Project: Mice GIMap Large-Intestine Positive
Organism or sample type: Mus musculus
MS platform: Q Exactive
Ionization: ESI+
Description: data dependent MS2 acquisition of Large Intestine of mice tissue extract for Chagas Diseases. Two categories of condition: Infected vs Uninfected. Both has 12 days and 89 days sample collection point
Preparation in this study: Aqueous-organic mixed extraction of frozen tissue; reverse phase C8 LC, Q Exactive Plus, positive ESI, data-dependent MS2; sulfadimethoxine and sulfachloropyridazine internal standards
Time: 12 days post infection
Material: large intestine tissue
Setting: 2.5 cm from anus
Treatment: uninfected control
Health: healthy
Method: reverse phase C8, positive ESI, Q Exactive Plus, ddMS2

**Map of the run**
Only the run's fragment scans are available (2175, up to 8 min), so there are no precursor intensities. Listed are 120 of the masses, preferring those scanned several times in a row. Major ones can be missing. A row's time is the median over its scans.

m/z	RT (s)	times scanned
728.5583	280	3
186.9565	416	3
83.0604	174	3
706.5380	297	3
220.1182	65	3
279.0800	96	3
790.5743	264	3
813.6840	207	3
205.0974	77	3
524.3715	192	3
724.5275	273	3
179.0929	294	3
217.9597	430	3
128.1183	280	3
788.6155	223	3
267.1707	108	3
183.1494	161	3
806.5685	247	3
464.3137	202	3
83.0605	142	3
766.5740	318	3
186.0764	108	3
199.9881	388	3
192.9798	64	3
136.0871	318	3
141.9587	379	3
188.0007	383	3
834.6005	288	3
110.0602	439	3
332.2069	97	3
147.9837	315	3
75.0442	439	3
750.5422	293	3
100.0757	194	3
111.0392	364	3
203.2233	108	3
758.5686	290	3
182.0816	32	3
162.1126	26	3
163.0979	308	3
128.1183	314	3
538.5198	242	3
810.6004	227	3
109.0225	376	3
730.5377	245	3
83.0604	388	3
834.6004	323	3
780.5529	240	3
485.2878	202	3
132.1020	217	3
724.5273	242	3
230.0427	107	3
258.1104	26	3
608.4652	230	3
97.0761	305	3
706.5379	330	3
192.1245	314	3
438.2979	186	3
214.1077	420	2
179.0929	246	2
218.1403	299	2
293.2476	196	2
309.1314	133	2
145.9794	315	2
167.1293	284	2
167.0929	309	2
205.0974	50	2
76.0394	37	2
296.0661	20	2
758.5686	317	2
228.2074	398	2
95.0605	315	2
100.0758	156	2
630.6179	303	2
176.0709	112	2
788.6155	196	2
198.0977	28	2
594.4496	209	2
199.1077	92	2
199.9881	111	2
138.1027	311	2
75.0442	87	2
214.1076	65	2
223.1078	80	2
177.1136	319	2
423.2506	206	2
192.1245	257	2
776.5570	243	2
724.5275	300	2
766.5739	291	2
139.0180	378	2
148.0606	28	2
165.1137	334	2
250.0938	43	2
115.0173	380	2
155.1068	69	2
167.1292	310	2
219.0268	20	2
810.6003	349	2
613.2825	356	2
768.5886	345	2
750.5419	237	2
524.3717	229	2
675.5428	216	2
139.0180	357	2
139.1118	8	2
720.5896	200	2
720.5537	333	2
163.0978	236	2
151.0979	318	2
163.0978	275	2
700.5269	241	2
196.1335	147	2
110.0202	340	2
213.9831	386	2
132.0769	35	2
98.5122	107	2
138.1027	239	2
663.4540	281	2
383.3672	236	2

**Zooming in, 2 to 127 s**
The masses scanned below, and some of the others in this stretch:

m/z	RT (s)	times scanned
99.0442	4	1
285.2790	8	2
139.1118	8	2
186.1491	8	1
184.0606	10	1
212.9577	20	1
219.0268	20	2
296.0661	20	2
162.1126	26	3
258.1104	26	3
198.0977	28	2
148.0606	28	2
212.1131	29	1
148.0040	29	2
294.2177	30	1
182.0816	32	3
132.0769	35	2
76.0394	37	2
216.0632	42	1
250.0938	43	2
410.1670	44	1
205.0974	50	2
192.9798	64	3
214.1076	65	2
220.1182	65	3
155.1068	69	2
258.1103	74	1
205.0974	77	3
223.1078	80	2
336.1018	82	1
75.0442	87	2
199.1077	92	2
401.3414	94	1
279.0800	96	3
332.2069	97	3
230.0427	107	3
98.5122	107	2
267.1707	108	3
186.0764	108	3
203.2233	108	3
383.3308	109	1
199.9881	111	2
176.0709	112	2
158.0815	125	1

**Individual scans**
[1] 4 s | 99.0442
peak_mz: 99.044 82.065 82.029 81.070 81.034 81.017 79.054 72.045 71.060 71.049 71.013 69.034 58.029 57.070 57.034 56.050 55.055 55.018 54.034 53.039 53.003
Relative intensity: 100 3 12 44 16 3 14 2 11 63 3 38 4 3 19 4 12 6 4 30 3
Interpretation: The ion is C5H7O2+. Possibly formed in the source. (p = 0.91).
Peak assignments:
  53.003 C3HO+ (C2H6O lost)
  53.039 C4H5+ (CH2O2 lost)
  55.018 C3H3O+ (C2H4O lost)
  55.055 C4H7+ (CO2 lost)
  57.034 C3H5O+ (C2H2O lost)
  69.034 C4H5O+ (CH2O lost)
  71.013 C3H3O2+ (C2H4 lost)
  71.049 C4H7O+ (CO lost)
  81.034 C5H5O+ (H2O lost)
  99.044 precursor

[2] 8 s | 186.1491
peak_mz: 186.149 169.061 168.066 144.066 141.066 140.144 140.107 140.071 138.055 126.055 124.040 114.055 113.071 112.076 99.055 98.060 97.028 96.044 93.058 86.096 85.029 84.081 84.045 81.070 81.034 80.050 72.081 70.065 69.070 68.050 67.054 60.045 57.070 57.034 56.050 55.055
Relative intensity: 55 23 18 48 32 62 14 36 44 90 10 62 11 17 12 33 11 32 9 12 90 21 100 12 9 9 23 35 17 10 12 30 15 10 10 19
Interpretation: The ion is C10H20NO2+. (p = 0.97).
Peak assignments:
  55.055 C4H7+
  56.050 C3H6N+
  57.034 C3H5O+
  57.070 C4H9+
  60.045 C2H6NO+
  67.054 C5H7+
  68.050 C4H6N+
  69.070 C5H9+
  70.065 C4H8N+
  72.081 C4H10N+
  80.050 C5H6N+
  81.034 C5H5O+
  81.070 C6H9+
  84.045 C4H6NO+
  84.081 C5H10N+
  85.029 C4H5O2+
  86.096 C5H12N+
  96.044 C5H6NO+
  97.028 C5H5O2+
  98.060 C5H8NO+ (C5H12O lost)
  112.076 C6H10NO+ (C4H10O lost)
  114.055 C5H8NO2+ (C5H12 lost)
  140.107 C8H14NO+ (C2H6O lost)
  140.144 C9H18N+ (CH2O2 lost)
  186.149 precursor

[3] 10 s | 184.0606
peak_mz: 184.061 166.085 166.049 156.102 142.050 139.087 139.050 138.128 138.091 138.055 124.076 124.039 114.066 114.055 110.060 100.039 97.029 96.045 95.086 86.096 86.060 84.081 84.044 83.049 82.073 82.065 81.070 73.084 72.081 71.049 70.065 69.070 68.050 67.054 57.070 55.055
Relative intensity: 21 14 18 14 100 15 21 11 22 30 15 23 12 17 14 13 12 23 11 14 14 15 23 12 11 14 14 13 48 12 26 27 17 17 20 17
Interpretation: The ion is C8H10NO4+. (p = 0.98).
Peak assignments:
  55.055 C4H7+
  67.054 C5H7+
  68.050 C4H6N+
  69.070 C5H9+
  70.065 C4H8N+
  71.049 C4H7O+
  81.070 C6H9+
  82.065 C5H8N+
  83.049 C5H7O+
  84.044 C4H6NO+
  84.081 C5H10N+ (C3O4 lost)
  86.060 C4H8NO+ (C4H2O3 lost)
  96.045 C5H6NO+ (C3H4O3 lost)
  97.029 C5H5O2+ (C3H5NO2 lost)
  100.039 C4H6NO2+ (C4H4O2 lost)
  110.060 C6H8NO+ (C2H2O3 lost)
  114.055 C5H8NO2+ (C3H2O2 lost)
  124.039 C6H6NO2+ (C2H4O2 lost)
  138.055 C7H8NO2+ (CH2O2 lost)
  142.050 C6H8NO3+ (C2H2O lost)
  166.049 C8H8NO3+ (H2O lost)
  184.061 precursor
Ranked candidates for C8H9NO4 [M+H]+:
  2-(N-vinylacetamide)-4-hydroxymethyl-3-ene-butyrolactone, CC(=O)NC=C1C=C(CO)OC1=O: 7%
  CC=C1OC2CC(=O)N2C1C(=O)O: 4%
  CC(=O)NC1=CC(O)C2OC2C1=O: 4%
  not listed: 85%

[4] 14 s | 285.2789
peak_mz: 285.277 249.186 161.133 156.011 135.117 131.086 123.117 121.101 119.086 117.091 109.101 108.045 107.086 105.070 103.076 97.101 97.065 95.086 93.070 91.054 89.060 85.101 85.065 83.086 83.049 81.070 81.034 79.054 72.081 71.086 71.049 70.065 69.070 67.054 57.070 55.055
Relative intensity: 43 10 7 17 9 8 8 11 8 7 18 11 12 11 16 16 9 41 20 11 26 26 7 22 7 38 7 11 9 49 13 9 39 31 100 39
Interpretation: The ion is C18H37O2+. (p = 1.00). Likely class: Fatty Acyls.
Peak assignments:
  55.055 C4H7+
  57.070 C4H9+
  67.054 C5H7+
  69.070 C5H9+
  71.049 C4H7O+
  71.086 C5H11+
  79.054 C6H7+
  81.070 C6H9+
  83.049 C5H7O+
  83.086 C6H11+
  85.065 C5H9O+
  85.101 C6H13+
  93.070 C7H9+
  95.086 C7H11+
  97.065 C6H9O+
  97.101 C7H13+
  103.076 C5H11O2+
  107.086 C8H11+
  109.101 C8H13+
  117.091 C6H13O2+
  121.101 C9H13+
  123.117 C9H15+
  135.117 C10H15+
  285.277 precursor

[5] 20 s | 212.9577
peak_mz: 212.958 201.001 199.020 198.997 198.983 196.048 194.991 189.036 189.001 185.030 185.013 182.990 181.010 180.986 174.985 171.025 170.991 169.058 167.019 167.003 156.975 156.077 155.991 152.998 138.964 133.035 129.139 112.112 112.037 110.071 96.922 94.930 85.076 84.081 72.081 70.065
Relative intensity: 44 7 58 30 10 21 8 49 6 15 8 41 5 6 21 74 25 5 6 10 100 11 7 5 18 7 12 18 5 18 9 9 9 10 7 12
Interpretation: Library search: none. Formula: undetermined.

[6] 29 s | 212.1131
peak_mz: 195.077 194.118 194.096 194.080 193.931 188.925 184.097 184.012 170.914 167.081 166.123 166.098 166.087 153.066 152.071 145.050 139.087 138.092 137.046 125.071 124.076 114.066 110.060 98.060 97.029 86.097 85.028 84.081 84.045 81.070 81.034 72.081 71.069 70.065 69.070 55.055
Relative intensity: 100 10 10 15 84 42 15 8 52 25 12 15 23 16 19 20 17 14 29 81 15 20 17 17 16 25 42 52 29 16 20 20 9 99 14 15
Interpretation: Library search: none. Formula: undetermined. Small ions: 167.081 C8H11N2O2+, 166.098 C8H12N3O+, 153.066 C7H9N2O2+, 139.087 C7H11N2O+, 137.046 C5H5N4O+, 125.071 C6H9N2O+, 114.066 C4H8N3O+, 72.081 C4H10N+.

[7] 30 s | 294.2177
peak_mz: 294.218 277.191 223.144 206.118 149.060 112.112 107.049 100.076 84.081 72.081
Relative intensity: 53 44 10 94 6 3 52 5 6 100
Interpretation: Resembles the [M+H]+ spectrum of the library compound (NCCCCNCCCNC(=O)C=Cc1ccccc1, m/z 276.2070); the precursor differs by +H2O. Ion formula C16H28N3O2+. The formula is firmer than the structure.
Peak assignments:
  72.081 C4H10N+
  112.112 C7H14N+
  149.060 C9H9O2+
  206.118 C12H16NO2+ (C4H12N2 lost)
  223.144 C12H19N2O2+ (C4H9N lost)
  277.191 C16H25N2O2+ (NH3 lost)
  294.218 precursor

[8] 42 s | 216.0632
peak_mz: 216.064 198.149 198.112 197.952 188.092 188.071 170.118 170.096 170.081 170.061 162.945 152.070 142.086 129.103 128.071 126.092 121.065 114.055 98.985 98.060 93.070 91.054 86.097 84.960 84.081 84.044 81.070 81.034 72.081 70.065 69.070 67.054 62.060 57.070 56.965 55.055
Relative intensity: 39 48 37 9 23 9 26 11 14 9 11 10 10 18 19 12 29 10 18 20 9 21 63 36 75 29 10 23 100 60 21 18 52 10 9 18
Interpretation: [M+H]+ of C5H14NO6P; best candidate, uncertain: glycerol-3-phosphoethanolamine, NCCOP(=O)(O)OCC(O)CO. The call may need more than this one scan. (p = 0.64).
Peak assignments:
  55.055 C4H7+
  57.070 C4H9+
  62.060 C2H8NO+
  67.054 C5H7+
  69.070 C5H9+
  70.065 C4H8N+
  72.081 C4H10N+
  81.034 C5H5O+
  84.044 C4H6NO+
  84.081 C5H10N+
  86.097 C5H12N+
  98.060 C5H8NO+
  98.985 H4O4P+
  114.055 C5H8NO2+
  216.064 precursor
Ranked candidates for C5H14NO6P [M+H]+:
  glycerol-3-phosphoethanolamine, NCCOP(=O)(O)OCC(O)CO: 64%
  not listed: 36%

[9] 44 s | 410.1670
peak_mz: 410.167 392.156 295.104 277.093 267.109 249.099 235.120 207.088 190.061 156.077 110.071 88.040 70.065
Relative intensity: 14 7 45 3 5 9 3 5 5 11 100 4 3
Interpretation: Ion C17H24N5O7+, likely [M+H]+ of C17H23N5O7; structure open. (p = 1.00). Likely class: Polypeptides.
Peak assignments:
  110.071 C5H8N3+
  156.077 C6H10N3O2+
  190.061 C9H8N3O2+
  207.088 C9H11N4O2+
  249.099 C11H13N4O3+
  267.109 C11H15N4O4+
  295.104 C12H15N4O5+
  392.156 C17H22N5O6+ (H2O lost)
  410.167 precursor
Ranked candidates for C17H23N5O7 [M+H]+:
  CC(=O)NC(CC(=O)O)C(=O)NC(Cc1cnc[nH]1)C(=O)N1CCCC1C(=O)O (in silico): 22%
  not listed: 78%

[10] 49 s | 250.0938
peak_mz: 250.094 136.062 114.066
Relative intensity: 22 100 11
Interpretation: Ion C10H12N5O3+, likely [M+H]+ of C10H11N5O3; structure open. (p = 0.90).
Peak assignments:
  114.066 C4H8N3O+
  136.062 C5H6N5+
  250.094 precursor
Ranked candidates for C10H11N5O3 [M+H]+:
  Nc1ncnc2c1ncn2C1OC(CO)C2OC21: 21%
  3-(6-aminopurin-9-yl)-2-oxabicyclo[3.1.0]hexane-5,6-diol, Nc1ncnc2c1ncn2C1CC2(O)C(O)C2O1: 8%
  2-(6-aminopurin-9-yl)-5-methylideneoxolane-3,4-diol, C=C1OC(n2cnc3c(N)ncnc32)C(O)C1O: 6%
  not listed: 65%

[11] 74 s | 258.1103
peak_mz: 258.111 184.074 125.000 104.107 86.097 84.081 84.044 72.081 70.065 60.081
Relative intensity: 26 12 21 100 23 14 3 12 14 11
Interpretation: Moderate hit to Glycero-3-phosphocholine, C[N+](C)(C)CCOP(=O)(O)OCC(O)CO; C8H21NO6P as [M]+. The formula is firmer than the structure. Class: Lipids and lipid-like molecules / Glycerophospholipids.
Peak assignments:
  60.081 C3H10N+
  86.097 C5H12N+
  104.107 C5H14NO+
  125.000 C2H6O4P+
  184.074 C5H15NO4P+ (C3H6O2 lost)
  258.111 precursor

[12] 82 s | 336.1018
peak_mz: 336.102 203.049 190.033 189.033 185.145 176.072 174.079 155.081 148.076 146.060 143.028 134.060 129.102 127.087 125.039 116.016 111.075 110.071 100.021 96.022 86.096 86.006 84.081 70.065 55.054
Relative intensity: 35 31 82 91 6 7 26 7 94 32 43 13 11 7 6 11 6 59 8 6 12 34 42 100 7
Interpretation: Ion C15H18N3O4S+, likely [M+H]+ of C15H17N3O4S; structure open. (p = 0.92). Likely class: Carboxylic acids and derivatives.
Peak assignments:
  55.054 C4H7+
  70.065 C4H8N+
  84.081 C5H10N+
  86.006 C3H4NS+
  86.096 C5H12N+
  100.021 C4H6NS+
  110.071 C5H8N3+
  116.016 C4H6NOS+
  127.087 C6H11N2O+
  129.102 C6H13N2O+
  134.060 C8H8NO+
  143.028 C5H7N2OS+
  146.060 C9H8NO+
  148.076 C9H10NO+
  155.081 C7H11N2O2+
  174.079 C10H10N2O+•
  176.072 C10H10NO2+
  190.033 C10H8NOS+
  203.049 C7H11N2O3S+
  336.102 precursor
Ranked candidates for C15H17N3O4S [M+H]+:
  O=C(O)CNC(=O)C1CSC(Cc2c[nH]c3ccc(O)cc23)N1 (in silico): 23%
  not listed: 77%

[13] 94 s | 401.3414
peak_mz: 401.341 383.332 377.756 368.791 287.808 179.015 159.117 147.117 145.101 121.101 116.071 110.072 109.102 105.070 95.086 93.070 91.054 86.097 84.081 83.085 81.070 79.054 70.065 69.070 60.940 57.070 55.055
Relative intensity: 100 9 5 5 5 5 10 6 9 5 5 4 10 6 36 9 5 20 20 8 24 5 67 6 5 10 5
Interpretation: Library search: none. Formula: undetermined. Mass differences fit H2O to 383.332. Small ions: 159.117 C12H15+, 147.117 C11H15+, 145.101 C11H13+, 121.101 C9H13+, 116.071 C5H10NO2+, 109.102 C8H13+, 105.070 C8H9+, 95.086 C7H11+, 93.070 C7H9+, 91.054 C7H7+, 86.097 C5H12N+, 84.081 C5H10N+, 83.085 C6H11+, 81.070 C6H9+, 79.054 C6H7+, 70.065 C4H8N+, 69.070 C5H9+, 57.070 C4H9+, 55.055 C4H7+. Commonly read as 86.097 (leucine or isoleucine immonium), 84.081 (lysine or pipecolate immonium), 70.065 (proline immonium), though other structures fit.

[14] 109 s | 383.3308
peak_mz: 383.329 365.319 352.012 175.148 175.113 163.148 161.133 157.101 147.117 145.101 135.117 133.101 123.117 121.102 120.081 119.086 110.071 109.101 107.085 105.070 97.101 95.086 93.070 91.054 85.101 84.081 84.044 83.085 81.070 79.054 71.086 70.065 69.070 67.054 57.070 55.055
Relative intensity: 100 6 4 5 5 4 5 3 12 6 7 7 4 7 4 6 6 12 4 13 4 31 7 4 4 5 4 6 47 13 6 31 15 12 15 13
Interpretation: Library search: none. Formula: undetermined. Mass differences fit H2O to 365.319. Small ions: 163.148 C12H19+, 161.133 C12H17+, 157.101 C12H13+, 147.117 C11H15+, 145.101 C11H13+, 135.117 C10H15+, 133.101 C10H13+, 123.117 C9H15+, 121.102 C9H13+, 120.081 C8H10N+, 119.086 C9H11+, 110.071 C5H8N3+, 109.101 C8H13+, 107.085 C8H11+, 105.070 C8H9+, 97.101 C7H13+, 95.086 C7H11+, 93.070 C7H9+, 91.054 C7H7+, 85.101 C6H13+, 84.081 C5H10N+, 84.044 C4H6NO+, 83.085 C6H11+, 81.070 C6H9+, 79.054 C6H7+, 71.086 C5H11+, 70.065 C4H8N+, 69.070 C5H9+, 67.054 C5H7+, 57.070 C4H9+, 55.055 C4H7+. Commonly read as 70.065 (proline immonium), though other structures fit.

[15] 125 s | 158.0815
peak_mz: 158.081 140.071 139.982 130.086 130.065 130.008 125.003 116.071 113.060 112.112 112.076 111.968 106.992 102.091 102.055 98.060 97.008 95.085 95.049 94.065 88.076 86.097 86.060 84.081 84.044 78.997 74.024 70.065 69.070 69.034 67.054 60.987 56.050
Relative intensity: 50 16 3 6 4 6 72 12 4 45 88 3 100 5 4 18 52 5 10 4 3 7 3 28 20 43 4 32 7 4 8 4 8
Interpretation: The ion is C7H12NO3+.

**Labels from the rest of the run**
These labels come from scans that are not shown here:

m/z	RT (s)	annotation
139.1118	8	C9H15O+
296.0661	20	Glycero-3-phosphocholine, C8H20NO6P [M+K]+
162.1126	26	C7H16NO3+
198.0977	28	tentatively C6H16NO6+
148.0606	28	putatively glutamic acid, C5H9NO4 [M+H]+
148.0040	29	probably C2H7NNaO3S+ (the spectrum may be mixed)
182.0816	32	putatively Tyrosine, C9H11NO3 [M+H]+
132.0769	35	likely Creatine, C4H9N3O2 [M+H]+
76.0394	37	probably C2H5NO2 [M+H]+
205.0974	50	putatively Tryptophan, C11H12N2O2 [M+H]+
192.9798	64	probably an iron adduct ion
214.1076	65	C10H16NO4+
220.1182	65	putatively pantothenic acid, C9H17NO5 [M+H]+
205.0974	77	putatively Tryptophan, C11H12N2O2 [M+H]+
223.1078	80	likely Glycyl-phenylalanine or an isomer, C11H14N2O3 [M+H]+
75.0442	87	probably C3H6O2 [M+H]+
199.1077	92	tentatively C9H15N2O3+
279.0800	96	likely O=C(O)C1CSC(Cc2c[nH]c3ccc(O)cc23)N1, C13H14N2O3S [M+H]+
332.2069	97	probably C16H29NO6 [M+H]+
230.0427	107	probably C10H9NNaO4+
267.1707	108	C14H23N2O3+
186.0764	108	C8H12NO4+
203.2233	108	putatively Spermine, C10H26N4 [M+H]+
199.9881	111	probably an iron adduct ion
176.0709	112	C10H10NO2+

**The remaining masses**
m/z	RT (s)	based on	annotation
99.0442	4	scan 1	C5H7O2+
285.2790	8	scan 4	C18H37O2+
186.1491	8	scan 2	C10H20NO2+
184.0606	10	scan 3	C8H10NO4+
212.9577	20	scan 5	not assigned
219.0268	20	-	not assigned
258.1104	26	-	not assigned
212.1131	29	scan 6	not assigned
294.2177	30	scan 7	C16H28N3O2+
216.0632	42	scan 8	tentatively glycerol-3-phosphoethanolamine, C5H14NO6P [M+H]+
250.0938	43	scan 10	probably C10H11N5O3 [M+H]+
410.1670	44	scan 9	probably C17H23N5O7 [M+H]+
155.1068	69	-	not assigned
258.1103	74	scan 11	tentatively Glycero-3-phosphocholine or an isomer, C8H21NO6P [M]+
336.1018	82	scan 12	probably C15H17N3O4S [M+H]+
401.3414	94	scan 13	not assigned
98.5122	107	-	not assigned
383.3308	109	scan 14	not assigned
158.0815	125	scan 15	probably C7H12NO3+